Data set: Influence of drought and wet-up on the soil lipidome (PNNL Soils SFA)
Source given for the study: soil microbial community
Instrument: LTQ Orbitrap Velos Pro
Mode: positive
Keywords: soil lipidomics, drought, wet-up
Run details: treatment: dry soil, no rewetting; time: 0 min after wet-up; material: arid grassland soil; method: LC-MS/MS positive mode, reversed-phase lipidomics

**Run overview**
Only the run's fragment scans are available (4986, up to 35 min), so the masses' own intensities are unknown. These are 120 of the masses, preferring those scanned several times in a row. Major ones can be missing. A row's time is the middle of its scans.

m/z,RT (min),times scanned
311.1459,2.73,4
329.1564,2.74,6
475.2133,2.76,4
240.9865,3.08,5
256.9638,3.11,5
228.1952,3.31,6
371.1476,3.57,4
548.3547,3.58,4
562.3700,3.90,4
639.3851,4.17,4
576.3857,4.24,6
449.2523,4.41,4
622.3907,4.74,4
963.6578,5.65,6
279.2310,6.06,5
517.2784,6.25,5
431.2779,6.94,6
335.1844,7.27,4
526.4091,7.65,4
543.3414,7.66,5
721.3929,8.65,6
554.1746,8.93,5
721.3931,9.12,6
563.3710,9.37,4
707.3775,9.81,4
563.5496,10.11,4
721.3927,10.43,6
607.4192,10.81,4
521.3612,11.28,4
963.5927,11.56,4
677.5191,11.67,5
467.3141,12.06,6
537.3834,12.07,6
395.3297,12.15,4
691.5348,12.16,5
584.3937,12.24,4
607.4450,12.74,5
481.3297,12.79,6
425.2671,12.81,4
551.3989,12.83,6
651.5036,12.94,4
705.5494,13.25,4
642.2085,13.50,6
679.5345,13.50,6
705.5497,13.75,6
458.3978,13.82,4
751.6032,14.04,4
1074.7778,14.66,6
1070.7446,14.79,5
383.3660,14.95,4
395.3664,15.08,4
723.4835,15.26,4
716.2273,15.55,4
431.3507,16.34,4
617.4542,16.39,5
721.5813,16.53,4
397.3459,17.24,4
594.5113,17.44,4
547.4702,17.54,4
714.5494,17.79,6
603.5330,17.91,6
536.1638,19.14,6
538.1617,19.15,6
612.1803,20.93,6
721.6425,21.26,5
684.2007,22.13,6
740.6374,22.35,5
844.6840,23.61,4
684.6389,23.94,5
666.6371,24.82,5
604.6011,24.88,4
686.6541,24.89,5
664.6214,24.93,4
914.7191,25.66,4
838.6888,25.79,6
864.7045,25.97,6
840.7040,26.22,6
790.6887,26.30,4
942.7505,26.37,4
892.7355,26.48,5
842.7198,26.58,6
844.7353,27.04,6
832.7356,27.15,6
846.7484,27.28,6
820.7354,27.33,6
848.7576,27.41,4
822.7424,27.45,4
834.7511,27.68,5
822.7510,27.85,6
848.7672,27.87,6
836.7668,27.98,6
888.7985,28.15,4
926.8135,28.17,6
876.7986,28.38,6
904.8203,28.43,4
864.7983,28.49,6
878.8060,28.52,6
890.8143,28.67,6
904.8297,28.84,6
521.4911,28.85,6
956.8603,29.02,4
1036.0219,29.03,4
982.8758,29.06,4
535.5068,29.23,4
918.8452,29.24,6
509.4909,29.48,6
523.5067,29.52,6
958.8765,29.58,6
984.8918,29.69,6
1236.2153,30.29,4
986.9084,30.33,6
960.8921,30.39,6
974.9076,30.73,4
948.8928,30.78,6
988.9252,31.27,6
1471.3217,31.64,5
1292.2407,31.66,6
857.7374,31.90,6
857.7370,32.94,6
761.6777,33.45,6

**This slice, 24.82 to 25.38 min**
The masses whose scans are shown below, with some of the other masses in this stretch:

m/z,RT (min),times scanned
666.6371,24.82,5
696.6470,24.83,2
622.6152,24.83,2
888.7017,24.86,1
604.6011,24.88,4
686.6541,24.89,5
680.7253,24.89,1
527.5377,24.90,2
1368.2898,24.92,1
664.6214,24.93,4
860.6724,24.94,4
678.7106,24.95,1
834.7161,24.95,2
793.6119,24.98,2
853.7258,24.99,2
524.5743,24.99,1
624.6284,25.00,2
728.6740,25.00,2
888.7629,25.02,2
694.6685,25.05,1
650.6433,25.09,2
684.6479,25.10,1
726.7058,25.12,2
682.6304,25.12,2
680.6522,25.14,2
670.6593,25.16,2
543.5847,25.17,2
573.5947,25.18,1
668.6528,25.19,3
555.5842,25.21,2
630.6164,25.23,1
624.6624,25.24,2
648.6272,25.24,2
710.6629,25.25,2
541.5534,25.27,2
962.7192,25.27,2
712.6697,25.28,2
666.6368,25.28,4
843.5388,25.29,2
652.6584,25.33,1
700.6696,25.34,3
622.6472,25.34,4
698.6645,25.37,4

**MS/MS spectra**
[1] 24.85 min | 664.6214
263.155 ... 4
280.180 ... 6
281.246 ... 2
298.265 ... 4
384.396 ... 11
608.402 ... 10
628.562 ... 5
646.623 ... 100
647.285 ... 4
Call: Ion formula C42H82NO4+; adduct and structure open. This scan alone may not settle the call. Some main peaks are unassigned, so the spectrum may be mixed.

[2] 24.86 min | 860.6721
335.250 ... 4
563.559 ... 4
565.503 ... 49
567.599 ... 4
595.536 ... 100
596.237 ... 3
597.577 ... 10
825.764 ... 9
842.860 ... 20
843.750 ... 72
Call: Tentative composition C55H90NO6+. This scan alone may not settle the call.

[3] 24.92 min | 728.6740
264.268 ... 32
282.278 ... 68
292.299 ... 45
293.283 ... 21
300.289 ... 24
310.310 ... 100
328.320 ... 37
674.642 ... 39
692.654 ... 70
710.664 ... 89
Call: A weak lead: Cer 44:0;O5, C44H89NO6, [M+H]+.
Assigned peaks: 710.664: C44H88NO5+ loss of H2O; 692.654: C44H86NO4+ loss of 2 H2O; 674.642: C44H84NO3+ loss of 3 H2O; 328.320: C20H42NO2+; 310.310: C20H40NO+; 300.289: C18H38NO2+; 293.283: C20H37O+; 292.299: C20H38N+; 282.278: C18H36NO+; 264.268: C18H34N+

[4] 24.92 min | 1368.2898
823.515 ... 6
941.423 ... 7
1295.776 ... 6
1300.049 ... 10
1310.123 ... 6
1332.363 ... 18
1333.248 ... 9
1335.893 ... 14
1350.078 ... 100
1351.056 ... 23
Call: Ion formula C84H171N2O10+; adduct and structure open. This ion alone may not settle the call. Some main peaks are unassigned, so the spectrum may be mixed.

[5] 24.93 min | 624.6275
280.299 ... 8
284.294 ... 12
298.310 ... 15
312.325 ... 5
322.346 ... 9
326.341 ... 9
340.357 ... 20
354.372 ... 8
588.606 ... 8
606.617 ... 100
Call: C40H82NO3+; most likely C40H81NO3 as [M+H]+. No structure assigned. Likely class: Sphingolipids.
Assigned peaks: 606.617: C40H80NO2+ loss of H2O; 588.606: C40H78NO+ loss of 2 H2O; 354.372: C23H48NO+; 340.357: C22H46NO+; 326.341: C21H44NO+; 322.346: C22H44N+; 312.325: C20H42NO+; 298.310: C19H40NO+; 284.294: C18H38NO+; 280.299: C19H38N+

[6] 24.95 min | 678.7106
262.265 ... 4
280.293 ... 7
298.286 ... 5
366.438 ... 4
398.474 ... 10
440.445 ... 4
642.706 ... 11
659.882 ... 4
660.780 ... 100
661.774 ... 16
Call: Likely inorganic or metal-containing ion. This scan alone may not settle the call.

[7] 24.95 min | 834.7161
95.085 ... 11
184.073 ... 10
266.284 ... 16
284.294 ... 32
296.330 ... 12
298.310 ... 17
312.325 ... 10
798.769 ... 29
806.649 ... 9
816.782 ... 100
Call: Fragments with one fitting formula: 95.085 C7H11+.

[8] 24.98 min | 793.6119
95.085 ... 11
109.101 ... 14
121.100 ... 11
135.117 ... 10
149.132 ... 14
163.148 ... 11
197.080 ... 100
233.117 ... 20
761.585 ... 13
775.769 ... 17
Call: Neutral losses: CH4O to 761.585. Fragments with one fitting formula: 163.148 C12H19+, 149.132 C11H17+, 135.117 C10H15+, 121.100 C9H13+, 109.101 C8H13+, 95.085 C7H11+.

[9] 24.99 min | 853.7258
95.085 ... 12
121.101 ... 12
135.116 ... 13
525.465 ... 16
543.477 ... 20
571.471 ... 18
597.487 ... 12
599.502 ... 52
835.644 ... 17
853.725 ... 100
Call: C55H97O6+; most likely C55H96O6 as [M+H]+. No structure assigned.
Assigned peaks: 853.725: precursor; 599.502: C39H67O4+; 597.487: C39H65O4+; 571.471: C37H63O4+; 543.477: C36H63O3+; 525.465: C36H61O2+; 135.116: C10H15+; 121.101: C9H13+; 95.085: C7H11+

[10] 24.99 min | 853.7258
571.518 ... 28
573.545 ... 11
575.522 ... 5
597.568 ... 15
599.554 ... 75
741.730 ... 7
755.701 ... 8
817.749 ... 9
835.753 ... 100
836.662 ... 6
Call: Tentative composition C55H97O6+. This scan alone may not settle the call. Some main peaks are unassigned, so the spectrum may be mixed.

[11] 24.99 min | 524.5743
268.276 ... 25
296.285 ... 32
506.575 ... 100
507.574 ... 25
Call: Tentative composition C35H74NO+.

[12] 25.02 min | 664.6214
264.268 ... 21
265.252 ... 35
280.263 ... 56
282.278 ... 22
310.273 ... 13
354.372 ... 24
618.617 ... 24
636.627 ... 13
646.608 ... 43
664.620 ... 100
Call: Probably Cer 42:2;O3, C42H81NO4, as [M+H]+.
Assigned peaks: 664.620: precursor; 646.608: C42H80NO3+ loss of H2O; 636.627: C41H82NO3+ loss of CO; 618.617: C41H80NO2+ loss of CH2O2; 354.372: C23H48NO+; 310.273: C19H36NO2+; 282.278: C18H36NO+; 280.263: C18H34NO+; 265.252: C18H33O+; 264.268: C18H34N+

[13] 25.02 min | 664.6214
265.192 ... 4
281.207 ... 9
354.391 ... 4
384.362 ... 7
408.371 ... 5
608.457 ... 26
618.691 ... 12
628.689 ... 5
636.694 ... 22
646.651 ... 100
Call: Ion formula C42H82NO4+; adduct and structure open. This scan alone may not settle the call. Some main peaks are unassigned, so the spectrum may be mixed.

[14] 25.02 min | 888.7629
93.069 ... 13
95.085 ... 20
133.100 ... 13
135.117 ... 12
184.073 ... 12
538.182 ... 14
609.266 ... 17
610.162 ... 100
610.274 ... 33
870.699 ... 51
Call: Fragments with one fitting formula: 135.117 C10H15+, 133.100 C10H13+, 95.085 C7H11+, 93.069 C7H9+.

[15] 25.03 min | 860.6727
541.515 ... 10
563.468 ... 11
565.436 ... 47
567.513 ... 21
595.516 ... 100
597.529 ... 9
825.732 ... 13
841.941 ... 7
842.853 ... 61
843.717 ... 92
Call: Tentative composition C55H90NO6+.

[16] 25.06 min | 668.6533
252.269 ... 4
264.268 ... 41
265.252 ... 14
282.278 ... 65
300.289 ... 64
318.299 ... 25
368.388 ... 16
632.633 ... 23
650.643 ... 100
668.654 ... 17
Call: Probably Cer 42:0;O3, C42H85NO4, as [M+H]+.
Assigned peaks: 668.654: precursor; 650.643: C42H84NO3+ loss of H2O; 632.633: C42H82NO2+ loss of 2 H2O; 368.388: C24H50NO+; 318.299: C18H40NO3+; 300.289: C18H38NO2+; 282.278: C18H36NO+; 265.252: C18H33O+; 264.268: C18H34N+

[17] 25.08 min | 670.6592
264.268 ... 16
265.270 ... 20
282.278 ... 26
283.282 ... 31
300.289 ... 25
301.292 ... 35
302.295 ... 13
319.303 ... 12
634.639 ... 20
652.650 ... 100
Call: Ion formula C42H86NO4+; adduct and structure open. What was isolated is the M+2 isotope of that ion.

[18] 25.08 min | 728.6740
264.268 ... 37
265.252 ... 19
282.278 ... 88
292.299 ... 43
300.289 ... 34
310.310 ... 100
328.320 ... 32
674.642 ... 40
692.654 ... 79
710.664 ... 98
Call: A weak lead: Cer 44:0;O5, C44H89NO6, [M+H]+.
Assigned peaks: 710.664: C44H88NO5+ loss of H2O; 692.654: C44H86NO4+ loss of 2 H2O; 674.642: C44H84NO3+ loss of 3 H2O; 328.320: C20H42NO2+; 310.310: C20H40NO+; 300.289: C18H38NO2+; 292.299: C20H38N+; 282.278: C18H36NO+; 265.252: C18H33O+; 264.268: C18H34N+

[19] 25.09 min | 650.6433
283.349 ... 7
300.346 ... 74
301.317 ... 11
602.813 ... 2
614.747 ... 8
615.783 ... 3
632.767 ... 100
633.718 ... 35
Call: Ion formula C42H84NO3+; adduct and structure open. This scan alone may not settle the call. Some main peaks are unassigned, so the spectrum may be mixed.

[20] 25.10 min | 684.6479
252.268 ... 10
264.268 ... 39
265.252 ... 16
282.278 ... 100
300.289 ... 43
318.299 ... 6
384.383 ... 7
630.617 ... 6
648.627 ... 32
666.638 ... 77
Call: A weak lead: Cer 42:0;O4, C42H85NO5, [M+H]+.
Assigned peaks: 666.638: C42H84NO4+ loss of H2O; 648.627: C42H82NO3+ loss of 2 H2O; 630.617: C42H80NO2+ loss of 3 H2O; 384.383: C24H50NO2+; 318.299: C18H40NO3+; 300.289: C18H38NO2+; 282.278: C18H36NO+; 265.252: C18H33O+; 264.268: C18H34N+; 252.268: C17H34N+

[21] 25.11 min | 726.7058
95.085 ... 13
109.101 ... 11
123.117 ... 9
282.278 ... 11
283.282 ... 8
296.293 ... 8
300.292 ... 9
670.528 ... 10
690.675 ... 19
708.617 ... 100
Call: Fragments with one fitting formula: 123.117 C9H15+, 109.101 C8H13+, 95.085 C7H11+.

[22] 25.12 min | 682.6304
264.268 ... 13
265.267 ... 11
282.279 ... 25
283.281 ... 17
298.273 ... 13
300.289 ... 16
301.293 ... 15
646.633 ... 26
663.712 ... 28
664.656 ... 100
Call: Ion formula C42H84NO5+; adduct and structure open. This scan alone may not settle the call.

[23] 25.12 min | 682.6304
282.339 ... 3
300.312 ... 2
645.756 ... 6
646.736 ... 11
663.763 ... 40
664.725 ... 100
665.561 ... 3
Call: Likely inorganic or metal-containing ion.

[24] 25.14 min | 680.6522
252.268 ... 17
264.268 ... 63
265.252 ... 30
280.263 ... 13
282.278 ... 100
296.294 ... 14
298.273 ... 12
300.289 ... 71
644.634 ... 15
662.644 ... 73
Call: Ion formula C43H86NO4+; adduct and structure open.
Assigned peaks: 662.644: C43H84NO3+ loss of H2O; 644.634: C43H82NO2+ loss of 2 H2O; 300.289: C18H38NO2+; 298.273: C18H36NO2+; 296.294: C19H38NO+; 282.278: C18H36NO+; 280.263: C18H34NO+; 265.252: C18H33O+; 264.268: C18H34N+; 252.268: C17H34N+

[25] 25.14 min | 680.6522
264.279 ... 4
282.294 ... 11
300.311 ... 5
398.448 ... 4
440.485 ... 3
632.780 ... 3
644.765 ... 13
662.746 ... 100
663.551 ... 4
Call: Ion formula C43H86NO4+; adduct and structure open. This scan alone may not settle the call. Some main peaks are unassigned, so the spectrum may be mixed.

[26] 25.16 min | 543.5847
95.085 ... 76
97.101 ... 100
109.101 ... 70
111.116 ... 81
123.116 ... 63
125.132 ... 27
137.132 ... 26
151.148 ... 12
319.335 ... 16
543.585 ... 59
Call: Tentative composition C39H75+.
Assigned peaks: 543.585: precursor; 319.335: C23H43+; 151.148: C11H19+; 137.132: C10H17+; 125.132: C9H17+; 123.116: C9H15+; 111.116: C8H15+; 109.101: C8H13+; 97.101: C7H13+; 95.085: C7H11+

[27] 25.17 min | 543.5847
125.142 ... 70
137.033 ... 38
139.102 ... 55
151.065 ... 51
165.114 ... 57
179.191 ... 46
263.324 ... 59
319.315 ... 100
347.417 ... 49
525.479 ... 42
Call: Tentative composition C39H75+. This scan alone may not settle the call. Some main peaks are unassigned, so the spectrum may be mixed.

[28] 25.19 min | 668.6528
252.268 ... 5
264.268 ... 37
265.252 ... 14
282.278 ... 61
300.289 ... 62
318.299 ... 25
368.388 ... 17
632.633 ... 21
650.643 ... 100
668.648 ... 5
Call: Probably Cer 42:0;O3, C42H85NO4, as [M+H]+.
Assigned peaks: 668.648: precursor; 650.643: C42H84NO3+ loss of H2O; 632.633: C42H82NO2+ loss of 2 H2O; 368.388: C24H50NO+; 318.299: C18H40NO3+; 300.289: C18H38NO2+; 282.278: C18H36NO+; 265.252: C18H33O+; 264.268: C18H34N+; 252.268: C17H34N+

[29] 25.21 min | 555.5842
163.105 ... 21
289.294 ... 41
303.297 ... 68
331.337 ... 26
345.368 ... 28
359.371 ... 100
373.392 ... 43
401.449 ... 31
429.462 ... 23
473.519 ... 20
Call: Ion formula C40H75+; adduct and structure open. This scan alone may not settle the call. Some main peaks are unassigned, so the spectrum may be mixed.

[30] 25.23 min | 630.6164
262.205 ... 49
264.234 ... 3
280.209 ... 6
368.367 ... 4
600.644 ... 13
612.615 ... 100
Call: Tentative composition C42H80NO2+. This scan alone may not settle the call.

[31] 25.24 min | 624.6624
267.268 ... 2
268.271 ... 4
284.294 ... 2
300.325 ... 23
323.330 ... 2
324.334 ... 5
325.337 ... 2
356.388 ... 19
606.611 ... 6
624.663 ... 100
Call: Tentative composition C41H86NO2+. This scan alone may not settle the call.
Assigned peaks: 624.663: precursor; 356.388: C23H50NO+; 323.330: C22H43O+; 300.325: C19H42NO+; 284.294: C18H38NO+; 267.268: C18H35O+

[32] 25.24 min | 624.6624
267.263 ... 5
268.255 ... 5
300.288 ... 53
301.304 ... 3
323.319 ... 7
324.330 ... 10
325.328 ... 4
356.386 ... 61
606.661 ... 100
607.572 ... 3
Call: Tentative composition C41H86NO2+.

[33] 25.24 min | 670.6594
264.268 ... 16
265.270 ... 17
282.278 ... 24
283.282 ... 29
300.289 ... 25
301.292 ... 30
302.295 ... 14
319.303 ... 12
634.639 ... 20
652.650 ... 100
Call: Tentative composition C42H86NO4+. What was isolated is the M+2 isotope of that ion.

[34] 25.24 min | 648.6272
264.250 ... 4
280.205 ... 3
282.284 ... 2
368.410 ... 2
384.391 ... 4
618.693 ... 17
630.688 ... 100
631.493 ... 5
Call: Tentative composition C42H82NO3+. This scan alone may not settle the call. Some main peaks are unassigned, so the spectrum may be mixed.

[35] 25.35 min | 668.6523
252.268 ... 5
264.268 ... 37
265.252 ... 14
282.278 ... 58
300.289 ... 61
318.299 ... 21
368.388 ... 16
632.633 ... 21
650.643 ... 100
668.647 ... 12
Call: Probably Cer 42:0;O3, C42H85NO4, as [M+H]+.
Assigned peaks: 668.647: precursor; 650.643: C42H84NO3+ loss of H2O; 632.633: C42H82NO2+ loss of 2 H2O; 368.388: C24H50NO+; 318.299: C18H40NO3+; 300.289: C18H38NO2+; 282.278: C18H36NO+; 265.252: C18H33O+; 264.268: C18H34N+; 252.268: C17H34N+

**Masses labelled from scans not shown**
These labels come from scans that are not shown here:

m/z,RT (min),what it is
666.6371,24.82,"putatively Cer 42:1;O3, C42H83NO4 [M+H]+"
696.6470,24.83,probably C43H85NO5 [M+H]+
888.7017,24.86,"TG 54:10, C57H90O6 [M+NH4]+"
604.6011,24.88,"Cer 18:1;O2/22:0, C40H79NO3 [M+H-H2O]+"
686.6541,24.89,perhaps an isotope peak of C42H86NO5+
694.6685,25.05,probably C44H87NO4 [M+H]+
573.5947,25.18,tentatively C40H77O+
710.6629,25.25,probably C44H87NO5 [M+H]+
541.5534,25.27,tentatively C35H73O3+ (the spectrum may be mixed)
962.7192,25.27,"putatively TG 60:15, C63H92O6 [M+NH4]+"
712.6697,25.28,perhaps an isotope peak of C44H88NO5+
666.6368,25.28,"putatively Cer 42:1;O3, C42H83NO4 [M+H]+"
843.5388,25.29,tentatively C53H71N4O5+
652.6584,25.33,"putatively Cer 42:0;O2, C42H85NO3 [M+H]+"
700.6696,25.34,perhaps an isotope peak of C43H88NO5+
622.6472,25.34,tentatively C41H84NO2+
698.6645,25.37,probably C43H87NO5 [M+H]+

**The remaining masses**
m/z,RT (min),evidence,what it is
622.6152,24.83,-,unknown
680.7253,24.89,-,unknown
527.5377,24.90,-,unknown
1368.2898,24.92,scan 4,probably C84H171N2O10+ (the spectrum may be mixed)
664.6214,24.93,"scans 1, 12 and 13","likely Cer 42:2;O3, C42H81NO4 [M+H]+"
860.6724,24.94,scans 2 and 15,tentatively C55H90NO6+
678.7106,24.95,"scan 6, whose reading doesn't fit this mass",unknown
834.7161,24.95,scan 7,unknown
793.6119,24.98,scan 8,unknown
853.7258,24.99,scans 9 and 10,probably C55H96O6 [M+H]+
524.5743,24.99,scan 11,tentatively C35H74NO+
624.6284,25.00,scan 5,probably C40H81NO3 [M+H]+
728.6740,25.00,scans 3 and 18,"tentatively Cer 44:0;O5, C44H89NO6 [M+H]+"
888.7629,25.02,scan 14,unknown
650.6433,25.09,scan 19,probably C42H84NO3+ (the spectrum may be mixed)
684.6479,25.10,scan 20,"tentatively Cer 42:0;O4, C42H85NO5 [M+H]+"
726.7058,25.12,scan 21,unknown
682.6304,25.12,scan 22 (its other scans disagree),probably C42H84NO5+
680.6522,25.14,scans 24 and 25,C43H86NO4+
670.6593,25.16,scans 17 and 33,perhaps an isotope peak of C42H86NO4+
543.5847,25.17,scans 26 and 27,tentatively C39H75+
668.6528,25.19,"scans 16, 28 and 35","likely Cer 42:0;O3, C42H85NO4 [M+H]+"
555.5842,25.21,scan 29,probably C40H75+ (the spectrum may be mixed)
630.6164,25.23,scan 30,tentatively C42H80NO2+
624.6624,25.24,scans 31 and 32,tentatively C41H86NO2+
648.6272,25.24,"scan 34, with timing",probably [M+H-H2O]+ of the molecule that gives 666.6368 (putatively Cer 42:1;O3)

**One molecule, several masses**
- At 25.28 min, 2 masses probably come from one molecule, putatively Cer 42:1;O3 (C42H83NO4): 666.6368 [M+H]+ and 648.6272 [M+H-H2O]+.